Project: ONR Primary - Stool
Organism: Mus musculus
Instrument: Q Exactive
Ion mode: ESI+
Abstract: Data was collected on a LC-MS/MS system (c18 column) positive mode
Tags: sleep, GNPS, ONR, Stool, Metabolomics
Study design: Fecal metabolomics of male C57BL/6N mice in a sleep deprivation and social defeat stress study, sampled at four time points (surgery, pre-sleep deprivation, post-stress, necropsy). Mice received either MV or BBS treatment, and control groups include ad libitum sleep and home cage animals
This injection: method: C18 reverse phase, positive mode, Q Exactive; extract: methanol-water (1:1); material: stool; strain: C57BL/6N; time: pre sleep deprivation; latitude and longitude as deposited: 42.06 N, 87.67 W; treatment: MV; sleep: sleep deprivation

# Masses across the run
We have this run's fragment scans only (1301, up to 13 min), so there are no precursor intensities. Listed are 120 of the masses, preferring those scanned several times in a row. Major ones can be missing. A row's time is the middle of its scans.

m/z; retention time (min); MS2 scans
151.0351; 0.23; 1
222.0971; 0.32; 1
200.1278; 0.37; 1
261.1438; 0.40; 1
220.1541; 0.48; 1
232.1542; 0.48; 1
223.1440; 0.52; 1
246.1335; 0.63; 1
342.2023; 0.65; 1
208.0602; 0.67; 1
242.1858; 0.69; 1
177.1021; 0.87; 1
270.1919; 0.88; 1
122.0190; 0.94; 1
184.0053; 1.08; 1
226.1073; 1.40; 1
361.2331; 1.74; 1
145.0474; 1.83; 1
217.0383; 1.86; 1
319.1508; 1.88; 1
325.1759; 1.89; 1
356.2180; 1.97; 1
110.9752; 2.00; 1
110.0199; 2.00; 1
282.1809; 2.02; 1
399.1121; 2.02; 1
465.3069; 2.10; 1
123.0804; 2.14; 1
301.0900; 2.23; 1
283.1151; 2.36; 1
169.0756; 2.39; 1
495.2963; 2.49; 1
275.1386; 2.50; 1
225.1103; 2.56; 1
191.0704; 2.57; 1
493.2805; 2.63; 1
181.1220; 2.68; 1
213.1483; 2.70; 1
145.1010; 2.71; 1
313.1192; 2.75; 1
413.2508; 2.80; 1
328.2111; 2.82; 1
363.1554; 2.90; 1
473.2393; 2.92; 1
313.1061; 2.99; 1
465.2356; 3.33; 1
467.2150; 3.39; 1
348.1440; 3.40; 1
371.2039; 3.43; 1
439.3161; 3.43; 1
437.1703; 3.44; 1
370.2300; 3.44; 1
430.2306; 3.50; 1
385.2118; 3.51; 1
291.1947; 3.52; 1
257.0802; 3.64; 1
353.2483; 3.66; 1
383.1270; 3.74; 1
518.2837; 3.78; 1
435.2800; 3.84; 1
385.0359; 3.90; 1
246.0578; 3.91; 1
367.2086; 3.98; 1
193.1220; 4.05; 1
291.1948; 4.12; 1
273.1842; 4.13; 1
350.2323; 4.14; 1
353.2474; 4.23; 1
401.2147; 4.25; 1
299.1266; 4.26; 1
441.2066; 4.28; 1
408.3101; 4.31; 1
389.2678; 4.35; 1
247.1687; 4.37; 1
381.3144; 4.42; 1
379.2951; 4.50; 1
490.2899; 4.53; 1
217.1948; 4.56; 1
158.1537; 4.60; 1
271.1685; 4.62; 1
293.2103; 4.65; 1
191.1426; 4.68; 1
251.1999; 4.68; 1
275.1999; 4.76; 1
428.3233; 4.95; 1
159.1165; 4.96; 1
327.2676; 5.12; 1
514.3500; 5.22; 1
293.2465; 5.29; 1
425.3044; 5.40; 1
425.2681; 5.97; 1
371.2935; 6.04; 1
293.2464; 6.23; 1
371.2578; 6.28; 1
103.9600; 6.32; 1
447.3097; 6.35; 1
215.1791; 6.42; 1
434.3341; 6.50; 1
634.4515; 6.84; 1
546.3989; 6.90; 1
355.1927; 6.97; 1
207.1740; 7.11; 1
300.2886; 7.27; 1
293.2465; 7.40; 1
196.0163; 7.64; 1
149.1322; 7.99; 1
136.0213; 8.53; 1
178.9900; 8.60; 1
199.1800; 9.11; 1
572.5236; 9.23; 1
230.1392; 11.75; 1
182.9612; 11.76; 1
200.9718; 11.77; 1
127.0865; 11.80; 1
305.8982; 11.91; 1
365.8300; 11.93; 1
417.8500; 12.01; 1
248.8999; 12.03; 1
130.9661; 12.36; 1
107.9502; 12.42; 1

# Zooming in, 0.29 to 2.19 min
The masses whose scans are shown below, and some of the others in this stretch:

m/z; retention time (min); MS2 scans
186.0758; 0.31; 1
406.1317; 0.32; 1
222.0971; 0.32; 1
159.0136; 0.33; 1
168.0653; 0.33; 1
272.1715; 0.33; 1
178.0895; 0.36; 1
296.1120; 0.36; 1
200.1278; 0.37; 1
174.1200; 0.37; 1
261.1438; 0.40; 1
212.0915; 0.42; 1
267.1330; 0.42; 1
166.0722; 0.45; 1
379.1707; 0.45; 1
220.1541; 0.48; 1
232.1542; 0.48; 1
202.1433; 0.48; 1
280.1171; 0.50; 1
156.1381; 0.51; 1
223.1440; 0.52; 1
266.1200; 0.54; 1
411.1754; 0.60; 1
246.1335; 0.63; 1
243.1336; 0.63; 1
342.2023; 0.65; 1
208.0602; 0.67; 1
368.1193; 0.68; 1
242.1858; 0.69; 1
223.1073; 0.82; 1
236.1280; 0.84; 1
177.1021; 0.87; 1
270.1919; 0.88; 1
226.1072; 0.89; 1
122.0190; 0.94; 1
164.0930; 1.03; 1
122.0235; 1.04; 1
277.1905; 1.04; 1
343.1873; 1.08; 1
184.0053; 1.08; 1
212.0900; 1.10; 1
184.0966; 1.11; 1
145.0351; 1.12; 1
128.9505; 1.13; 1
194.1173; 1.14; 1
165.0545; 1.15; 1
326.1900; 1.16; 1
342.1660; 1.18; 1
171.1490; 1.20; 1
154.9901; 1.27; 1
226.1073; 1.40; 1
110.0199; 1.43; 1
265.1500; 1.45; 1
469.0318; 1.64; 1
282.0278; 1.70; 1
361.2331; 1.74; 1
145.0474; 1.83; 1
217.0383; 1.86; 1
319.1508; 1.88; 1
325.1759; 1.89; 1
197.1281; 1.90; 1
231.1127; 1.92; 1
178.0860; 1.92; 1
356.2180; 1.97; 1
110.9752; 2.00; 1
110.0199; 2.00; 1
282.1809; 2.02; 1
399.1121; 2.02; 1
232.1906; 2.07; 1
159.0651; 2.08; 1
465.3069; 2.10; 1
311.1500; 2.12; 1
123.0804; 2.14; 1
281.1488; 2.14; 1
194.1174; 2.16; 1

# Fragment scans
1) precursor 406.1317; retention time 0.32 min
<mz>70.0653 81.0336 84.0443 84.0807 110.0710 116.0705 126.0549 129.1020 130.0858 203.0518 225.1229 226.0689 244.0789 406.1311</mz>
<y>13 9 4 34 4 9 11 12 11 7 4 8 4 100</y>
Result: Best ion formula, uncertain: C14H25NNaO11+. A better scan would help confirm this. Estimated probability 0.69.
Assigned peaks: 70.0653 C4H8N+; 81.0336 C5H5O+; 84.0443 C4H6NO+; 84.0807 C5H10N+; 116.0705 C5H10NO2+; 126.0549 C6H8NO2+; 130.0858 C6H12NO2+; 203.0518 C6H12NaO6+; 226.0689 C8H13NNaO5+; 244.0789 C8H15NNaO6+; 406.1311 C14H25NNaO11+ precursor
Ranked candidates for C14H25NO11 [M+Na]+: 0.08 Glycan Lacto-N-biose, CC(=O)NC1C(O)OC(CO)C(O)C1OC1OC(CO)C(O)C(O)C1O; 0.04 GlcNAcbeta1-3Galbeta, CC(=O)NC1C(OC2C(O)C(O)OC(CO)C2O)OC(CO)C(O)C1O; 0.03 beta-GalNAc-(1->4)-Gal, CC(=O)NC1C(OC2C(CO)OC(O)C(O)C2O)OC(CO)C(O)C1O; 0.85 something else

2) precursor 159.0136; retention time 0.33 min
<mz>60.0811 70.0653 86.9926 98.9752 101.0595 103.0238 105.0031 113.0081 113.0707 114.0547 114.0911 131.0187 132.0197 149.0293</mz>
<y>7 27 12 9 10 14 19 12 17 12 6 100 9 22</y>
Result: Mass differences fit CO to 131.0187, CH2O2 to 113.0081.

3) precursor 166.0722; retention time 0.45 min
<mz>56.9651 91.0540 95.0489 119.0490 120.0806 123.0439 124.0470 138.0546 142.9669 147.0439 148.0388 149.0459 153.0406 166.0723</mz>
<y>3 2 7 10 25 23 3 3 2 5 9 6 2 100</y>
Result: Best ion formula, uncertain: C6H8N5O+. The call may need more than this one scan.

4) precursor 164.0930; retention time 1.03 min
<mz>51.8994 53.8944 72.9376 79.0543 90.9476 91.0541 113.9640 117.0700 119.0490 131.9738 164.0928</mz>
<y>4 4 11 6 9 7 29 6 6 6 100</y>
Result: Small ions: 117.0700 C9H9+, 91.0541 C7H7+.

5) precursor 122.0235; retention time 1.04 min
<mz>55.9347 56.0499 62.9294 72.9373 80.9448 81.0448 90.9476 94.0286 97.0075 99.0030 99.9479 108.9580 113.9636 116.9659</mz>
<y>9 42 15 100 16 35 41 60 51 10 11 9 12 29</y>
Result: Mass differences fit CO to 94.0286. Small ions: 94.0286 C5H4NO+, 56.0499 C3H6N+.

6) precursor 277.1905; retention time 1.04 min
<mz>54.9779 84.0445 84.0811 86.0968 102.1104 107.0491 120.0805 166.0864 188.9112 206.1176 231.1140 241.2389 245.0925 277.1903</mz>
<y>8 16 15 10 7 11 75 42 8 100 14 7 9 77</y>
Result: C16H25N2O2+; most likely C16H24N2O2 as [M+H]+. No structure assigned. Estimated probability 0.90.
Assigned peaks: 84.0445 C4H6NO+; 84.0811 C5H10N+; 86.0968 C5H12N+; 107.0491 C7H7O+; 120.0805 C8H10N+; 166.0864 C9H12NO2+; 206.1176 C12H16NO2+ loss of C4H9N; 277.1903 C16H25N2O2+ precursor
Ranked candidates for C16H24N2O2 [M+H]+: 0.18 O=C(CCc1ccc(O)cc1)NCCCN1CCCC1 (in silico); 0.82 something else

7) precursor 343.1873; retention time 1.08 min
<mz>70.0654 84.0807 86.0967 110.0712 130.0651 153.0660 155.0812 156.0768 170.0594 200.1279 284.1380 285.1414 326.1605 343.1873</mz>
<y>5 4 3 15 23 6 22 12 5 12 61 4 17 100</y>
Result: [M+H]+ of C17H22N6O2; a weak lead is NC(N)=NCCCC1NC(=O)C(Cc2c[nH]c3ccccc23)NC1=O or something close to it. Estimated probability 0.54.
Assigned peaks: 70.0654 C4H8N+; 84.0807 C5H10N+; 86.0967 C5H12N+; 110.0712 C5H8N3+; 130.0651 C9H8N+; 153.0660 C7H9N2O2+; 155.0812 C7H11N2O2+; 156.0768 C6H10N3O2+; 170.0594 C11H8NO+; 284.1380 C16H18N3O2+ loss of CH5N3; 326.1605 C17H20N5O2+ loss of NH3; 343.1873 C17H23N6O2+ precursor

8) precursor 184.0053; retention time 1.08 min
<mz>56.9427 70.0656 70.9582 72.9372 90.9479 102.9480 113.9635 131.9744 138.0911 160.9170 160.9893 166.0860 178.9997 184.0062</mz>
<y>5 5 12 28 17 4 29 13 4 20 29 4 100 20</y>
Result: Reads as inorganic or metal-containing ion. Estimated probability 0.80.

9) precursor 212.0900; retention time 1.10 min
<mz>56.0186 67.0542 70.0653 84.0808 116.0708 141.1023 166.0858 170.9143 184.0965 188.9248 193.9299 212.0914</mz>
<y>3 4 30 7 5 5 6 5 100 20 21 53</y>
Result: C10H14NO4+; most likely C10H13NO4 as [M+H]+. No structure assigned. Estimated probability 0.72.
Assigned peaks: 70.0653 C4H8N+; 84.0808 C5H10N+; 116.0708 C5H10NO2+ loss of C5H4O2; 166.0858 C9H12NO2+ loss of CH2O2; 184.0965 C9H14NO3+ loss of CO; 212.0914 C10H14NO4+ precursor

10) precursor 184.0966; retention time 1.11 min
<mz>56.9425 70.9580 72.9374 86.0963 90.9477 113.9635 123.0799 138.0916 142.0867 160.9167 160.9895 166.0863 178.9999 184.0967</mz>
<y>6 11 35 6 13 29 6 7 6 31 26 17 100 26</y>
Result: Composition C9H14NO3+; not identified further. A better scan would help confirm this. Much of the strong signal is not assigned to this ion.

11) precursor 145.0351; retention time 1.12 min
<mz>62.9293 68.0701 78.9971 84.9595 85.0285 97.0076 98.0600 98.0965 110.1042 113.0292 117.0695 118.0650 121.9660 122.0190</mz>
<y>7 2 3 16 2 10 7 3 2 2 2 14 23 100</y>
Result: No confident match or formula.

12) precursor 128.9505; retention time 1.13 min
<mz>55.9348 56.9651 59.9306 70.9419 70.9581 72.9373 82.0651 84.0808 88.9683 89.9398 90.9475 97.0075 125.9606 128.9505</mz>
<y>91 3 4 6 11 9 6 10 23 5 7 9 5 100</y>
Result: Reads as inorganic or metal-containing ion. Estimated probability 0.80.

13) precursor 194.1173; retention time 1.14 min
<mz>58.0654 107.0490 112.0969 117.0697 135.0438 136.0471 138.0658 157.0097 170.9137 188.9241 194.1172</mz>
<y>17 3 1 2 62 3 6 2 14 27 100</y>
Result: [M]+ of C11H16NO2; a weak lead is (4-carboxyphenyl)methyl-trimethylazanium, C[N+](C)(C)Cc1ccc(C(=O)O)cc1 or something close to it. Estimated probability 0.51.
Assigned peaks: 58.0654 C3H8N+; 107.0490 C7H7O+ loss of C4H9NO; 135.0438 C8H7O2+ loss of C3H9N; 194.1172 C11H16NO2+ precursor
Ranked candidates for C11H16NO2 [M]+: 0.39 (4-carboxyphenyl)methyl-trimethylazanium, C[N+](C)(C)Cc1ccc(C(=O)O)cc1; 0.03 (3-carboxyphenyl)methyl-trimethylazanium, C[N+](C)(C)Cc1cccc(C(=O)O)c1; 0.58 something else

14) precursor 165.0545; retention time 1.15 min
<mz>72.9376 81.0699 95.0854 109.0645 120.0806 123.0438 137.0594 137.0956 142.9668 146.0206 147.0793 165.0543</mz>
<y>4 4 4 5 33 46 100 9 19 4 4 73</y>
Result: Mass differences fit CO to 137.0594, C2H2O to 123.0438. Small ions: 123.0438 C7H7O2+, 109.0645 C7H9O+.

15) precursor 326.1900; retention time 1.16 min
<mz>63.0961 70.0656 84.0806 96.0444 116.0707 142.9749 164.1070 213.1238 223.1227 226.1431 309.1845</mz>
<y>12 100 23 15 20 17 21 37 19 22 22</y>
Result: Small ions: 164.1070 C10H14NO+, 116.0707 C5H10NO2+, 96.0444 C5H6NO+, 84.0806 C5H10N+, 70.0656 C4H8N+.

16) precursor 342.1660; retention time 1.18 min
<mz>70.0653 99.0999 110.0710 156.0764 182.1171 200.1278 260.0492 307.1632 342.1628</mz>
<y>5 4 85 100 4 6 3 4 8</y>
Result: Best ion formula, uncertain: C15H24N3O6+. A better scan would help confirm this. Estimated probability 0.63.
Assigned peaks: 70.0653 C4H8N+; 110.0710 C5H8N3+; 156.0764 C6H10N3O2+; 182.1171 C10H16NO2+; 200.1278 C10H18NO3+; 342.1628 C15H24N3O6+ precursor

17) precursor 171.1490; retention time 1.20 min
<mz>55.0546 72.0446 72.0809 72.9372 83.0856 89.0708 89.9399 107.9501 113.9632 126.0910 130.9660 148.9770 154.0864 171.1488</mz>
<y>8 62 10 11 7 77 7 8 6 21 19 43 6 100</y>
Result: Tentatively 3-Cyclohexyl-1,1-dimethylurea, CN(C)C(=O)NC1CCCCC1 (C9H18N2O, [M+H]+). Estimated probability 0.57.
Assigned peaks: 55.0546 C4H7+; 72.0446 C3H6NO+ loss of C6H13N; 72.0809 C4H10N+ loss of C5H9NO; 83.0856 C6H11+ loss of C3H8N2O; 89.0708 C3H9N2O+ loss of C6H10; 126.0910 C7H12NO+ loss of C2H7N; 171.1488 C9H19N2O+ precursor
Ranked candidates for C9H18N2O [M+H]+: 0.57 3-Cyclohexyl-1,1-dimethylurea, CN(C)C(=O)NC1CCCCC1; 0.43 something else

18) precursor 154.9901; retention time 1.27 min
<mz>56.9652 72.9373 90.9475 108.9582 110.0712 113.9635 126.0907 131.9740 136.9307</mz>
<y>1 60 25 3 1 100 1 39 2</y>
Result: Reads as inorganic or metal-containing ion. Estimated probability 0.80.

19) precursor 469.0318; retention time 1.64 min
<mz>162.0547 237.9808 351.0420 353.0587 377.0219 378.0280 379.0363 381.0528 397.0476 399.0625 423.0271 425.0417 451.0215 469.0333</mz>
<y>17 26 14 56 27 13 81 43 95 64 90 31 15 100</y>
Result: Mass differences fit H2O to 451.0215, CO2 to 425.0417, CH2O2 to 423.0271. Candidate ion formulas, none certain: C21H13N2O9S+, score 0.32; C15H12F3N2O12+, score 0.18; C18H11F2N2O11+, score 0.17.

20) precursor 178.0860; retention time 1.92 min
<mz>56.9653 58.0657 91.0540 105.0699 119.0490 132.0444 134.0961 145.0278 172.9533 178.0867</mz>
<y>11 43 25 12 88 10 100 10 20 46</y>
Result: Composition C10H12NO2+; not identified further. Estimated probability 0.99.
Assigned peaks: 58.0657 C3H8N+; 91.0540 C7H7+ loss of C3H5NO2; 105.0699 C8H9+ loss of C2H3NO2; 119.0490 C8H7O+ loss of C2H5NO; 132.0444 C8H6NO+ loss of C2H6O; 134.0961 C9H12N+ loss of CO2; 178.0867 C10H12NO2+ precursor

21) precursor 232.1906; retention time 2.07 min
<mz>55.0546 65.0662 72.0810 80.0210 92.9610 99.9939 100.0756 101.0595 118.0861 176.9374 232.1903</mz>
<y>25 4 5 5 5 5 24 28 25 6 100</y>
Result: Composition C12H26NO3+; not identified further. Estimated probability 0.98.
Assigned peaks: 55.0546 C4H7+; 72.0810 C4H10N+; 100.0756 C5H10NO+; 101.0595 C5H9O2+; 118.0861 C5H12NO2+; 232.1903 C12H26NO3+ precursor

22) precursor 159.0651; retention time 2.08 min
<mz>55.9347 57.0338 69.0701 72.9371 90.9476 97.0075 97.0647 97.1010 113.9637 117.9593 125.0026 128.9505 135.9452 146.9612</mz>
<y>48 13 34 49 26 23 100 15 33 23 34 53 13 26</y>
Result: Best ion formula, uncertain: C7H11O4+. A better scan would help confirm this.

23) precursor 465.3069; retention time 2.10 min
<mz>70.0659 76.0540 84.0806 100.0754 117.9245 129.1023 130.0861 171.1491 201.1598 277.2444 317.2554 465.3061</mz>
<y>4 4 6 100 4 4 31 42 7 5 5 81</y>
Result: C24H41N4O5+; most likely C24H40N4O5 as [M+H]+. No structure assigned. A better scan would help confirm this. Estimated probability 0.70.
Assigned peaks: 70.0659 C4H8N+; 84.0806 C5H10N+; 100.0754 C5H10NO+; 129.1023 C6H13N2O+; 130.0861 C6H12NO2+; 171.1491 C9H19N2O+; 201.1598 C10H21N2O2+; 465.3061 C24H41N4O5+ precursor

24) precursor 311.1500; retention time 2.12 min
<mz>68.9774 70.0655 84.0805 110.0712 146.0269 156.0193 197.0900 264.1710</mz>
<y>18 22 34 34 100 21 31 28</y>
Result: Small ions: 110.0712 C5H8N3+, 84.0805 C5H10N+, 70.0655 C4H8N+.

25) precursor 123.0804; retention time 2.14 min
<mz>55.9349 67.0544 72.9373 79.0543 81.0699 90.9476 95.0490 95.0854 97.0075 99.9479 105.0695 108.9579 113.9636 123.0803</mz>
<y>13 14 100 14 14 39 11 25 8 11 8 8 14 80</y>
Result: C8H11O+; most likely C8H10O as [M+H]+. No structure assigned.

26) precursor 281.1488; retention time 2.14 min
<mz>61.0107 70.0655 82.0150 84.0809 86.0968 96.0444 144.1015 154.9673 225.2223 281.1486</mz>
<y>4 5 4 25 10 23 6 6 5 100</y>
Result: Best ion formula, uncertain: C14H21N2O4+. A better scan would help confirm this. Estimated probability 0.73.
Assigned peaks: 70.0655 C4H8N+; 84.0809 C5H10N+; 86.0968 C5H12N+; 96.0444 C5H6NO+; 144.1015 C7H14NO2+; 281.1486 C14H21N2O4+ precursor

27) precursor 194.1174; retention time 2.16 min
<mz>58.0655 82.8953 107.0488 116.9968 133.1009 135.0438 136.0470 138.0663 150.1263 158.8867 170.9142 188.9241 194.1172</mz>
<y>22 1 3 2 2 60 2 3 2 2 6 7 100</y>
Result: [M]+ of C11H16NO2; a weak lead is (4-carboxyphenyl)methyl-trimethylazanium, C[N+](C)(C)Cc1ccc(C(=O)O)cc1 or something close to it. Estimated probability 0.52.
Assigned peaks: 58.0655 C3H8N+; 107.0488 C7H7O+ loss of C4H9NO; 135.0438 C8H7O2+ loss of C3H9N; 194.1172 C11H16NO2+ precursor
Ranked candidates for C11H16NO2 [M]+: 0.49 (4-carboxyphenyl)methyl-trimethylazanium, C[N+](C)(C)Cc1ccc(C(=O)O)cc1; 0.06 (3-carboxyphenyl)methyl-trimethylazanium, C[N+](C)(C)Cc1cccc(C(=O)O)c1; 0.45 something else

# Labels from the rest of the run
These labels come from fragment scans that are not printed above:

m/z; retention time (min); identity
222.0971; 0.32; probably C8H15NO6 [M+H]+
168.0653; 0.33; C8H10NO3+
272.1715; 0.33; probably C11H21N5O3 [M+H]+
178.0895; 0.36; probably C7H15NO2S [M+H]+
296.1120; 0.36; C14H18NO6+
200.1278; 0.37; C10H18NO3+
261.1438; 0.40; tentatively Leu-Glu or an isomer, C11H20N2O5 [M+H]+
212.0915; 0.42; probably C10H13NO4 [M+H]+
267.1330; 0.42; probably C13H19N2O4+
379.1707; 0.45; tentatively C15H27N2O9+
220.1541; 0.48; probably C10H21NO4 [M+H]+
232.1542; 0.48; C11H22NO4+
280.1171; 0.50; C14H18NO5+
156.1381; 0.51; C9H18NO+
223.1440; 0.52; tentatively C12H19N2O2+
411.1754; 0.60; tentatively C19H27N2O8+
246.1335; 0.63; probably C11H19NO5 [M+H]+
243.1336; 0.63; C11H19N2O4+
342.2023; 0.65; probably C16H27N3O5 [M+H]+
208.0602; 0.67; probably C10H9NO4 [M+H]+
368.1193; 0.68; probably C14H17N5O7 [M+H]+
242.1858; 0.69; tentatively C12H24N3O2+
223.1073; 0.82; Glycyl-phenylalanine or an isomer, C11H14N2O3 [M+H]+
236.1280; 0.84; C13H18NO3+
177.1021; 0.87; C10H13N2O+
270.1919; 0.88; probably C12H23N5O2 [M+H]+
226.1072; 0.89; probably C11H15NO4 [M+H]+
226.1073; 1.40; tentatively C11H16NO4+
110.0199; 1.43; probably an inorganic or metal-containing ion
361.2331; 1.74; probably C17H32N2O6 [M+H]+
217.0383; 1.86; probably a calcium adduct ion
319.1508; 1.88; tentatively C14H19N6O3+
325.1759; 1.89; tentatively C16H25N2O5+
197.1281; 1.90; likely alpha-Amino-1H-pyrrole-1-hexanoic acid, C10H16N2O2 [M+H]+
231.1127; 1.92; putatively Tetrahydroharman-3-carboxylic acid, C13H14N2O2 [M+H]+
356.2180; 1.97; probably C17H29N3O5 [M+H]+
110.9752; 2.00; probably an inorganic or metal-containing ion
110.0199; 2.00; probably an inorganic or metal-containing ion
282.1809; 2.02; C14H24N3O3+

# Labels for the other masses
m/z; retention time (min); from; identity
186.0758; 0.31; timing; probably [M+H-2H2O]+ of the molecule that gives 222.0971 (C8H15NO6)
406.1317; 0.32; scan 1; tentatively C14H25NNaO11+
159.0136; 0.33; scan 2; no label
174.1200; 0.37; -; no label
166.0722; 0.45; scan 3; tentatively C6H8N5O+
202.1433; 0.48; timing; probably [M+H-H2O]+ of the molecule that gives 220.1541 (C10H21NO4)
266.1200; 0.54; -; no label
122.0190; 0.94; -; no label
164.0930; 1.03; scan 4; no label
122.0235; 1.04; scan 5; no label
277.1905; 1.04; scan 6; probably C16H24N2O2 [M+H]+
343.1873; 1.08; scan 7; tentatively NC(N)=NCCCC1NC(=O)C(Cc2c[nH]c3ccccc23)NC1=O or an isomer, C17H22N6O2 [M+H]+
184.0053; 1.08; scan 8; probably an inorganic or metal-containing ion
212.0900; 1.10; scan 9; probably C10H13NO4 [M+H]+
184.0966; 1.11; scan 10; probably C9H14NO3+ (the spectrum may be mixed)
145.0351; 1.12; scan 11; no label
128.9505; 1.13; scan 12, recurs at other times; probably an inorganic or metal-containing ion (perhaps background, or a peak's tail)
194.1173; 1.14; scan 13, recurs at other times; tentatively (4-carboxyphenyl)methyl-trimethylazanium or an isomer, C11H16NO2 [M]+, usually a lab contaminant (perhaps background, or a peak's tail)
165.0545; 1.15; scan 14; no label
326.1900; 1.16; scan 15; no label
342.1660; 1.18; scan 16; tentatively C15H24N3O6+
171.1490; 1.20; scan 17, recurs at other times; tentatively 3-Cyclohexyl-1,1-dimethylurea, C9H18N2O [M+H]+ (perhaps background, or a peak's tail)
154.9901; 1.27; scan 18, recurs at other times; probably an inorganic or metal-containing ion (perhaps background, or a peak's tail)
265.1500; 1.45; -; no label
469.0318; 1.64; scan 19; no label
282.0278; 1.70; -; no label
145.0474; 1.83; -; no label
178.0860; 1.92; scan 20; C10H12NO2+
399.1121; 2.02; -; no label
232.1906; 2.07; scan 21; C12H26NO3+
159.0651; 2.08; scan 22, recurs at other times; tentatively C7H11O4+ (perhaps background, or a peak's tail)
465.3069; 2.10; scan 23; probably C24H40N4O5 [M+H]+
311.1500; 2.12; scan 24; no label
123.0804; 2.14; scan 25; probably C8H10O [M+H]+
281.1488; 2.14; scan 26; tentatively C14H21N2O4+
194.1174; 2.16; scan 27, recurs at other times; tentatively (4-carboxyphenyl)methyl-trimethylazanium or an isomer, C11H16NO2 [M]+, usually a lab contaminant (perhaps background, or a peak's tail)

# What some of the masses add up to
- At 0.32 min, 2 masses probably come from one molecule, C8H15NO6: 222.0971 [M+H]+ and 186.0758 [M+H-2H2O]+.
- At 0.48 min, 2 masses probably come from one molecule, C10H21NO4: 220.1541 [M+H]+ and 202.1433 [M+H-H2O]+.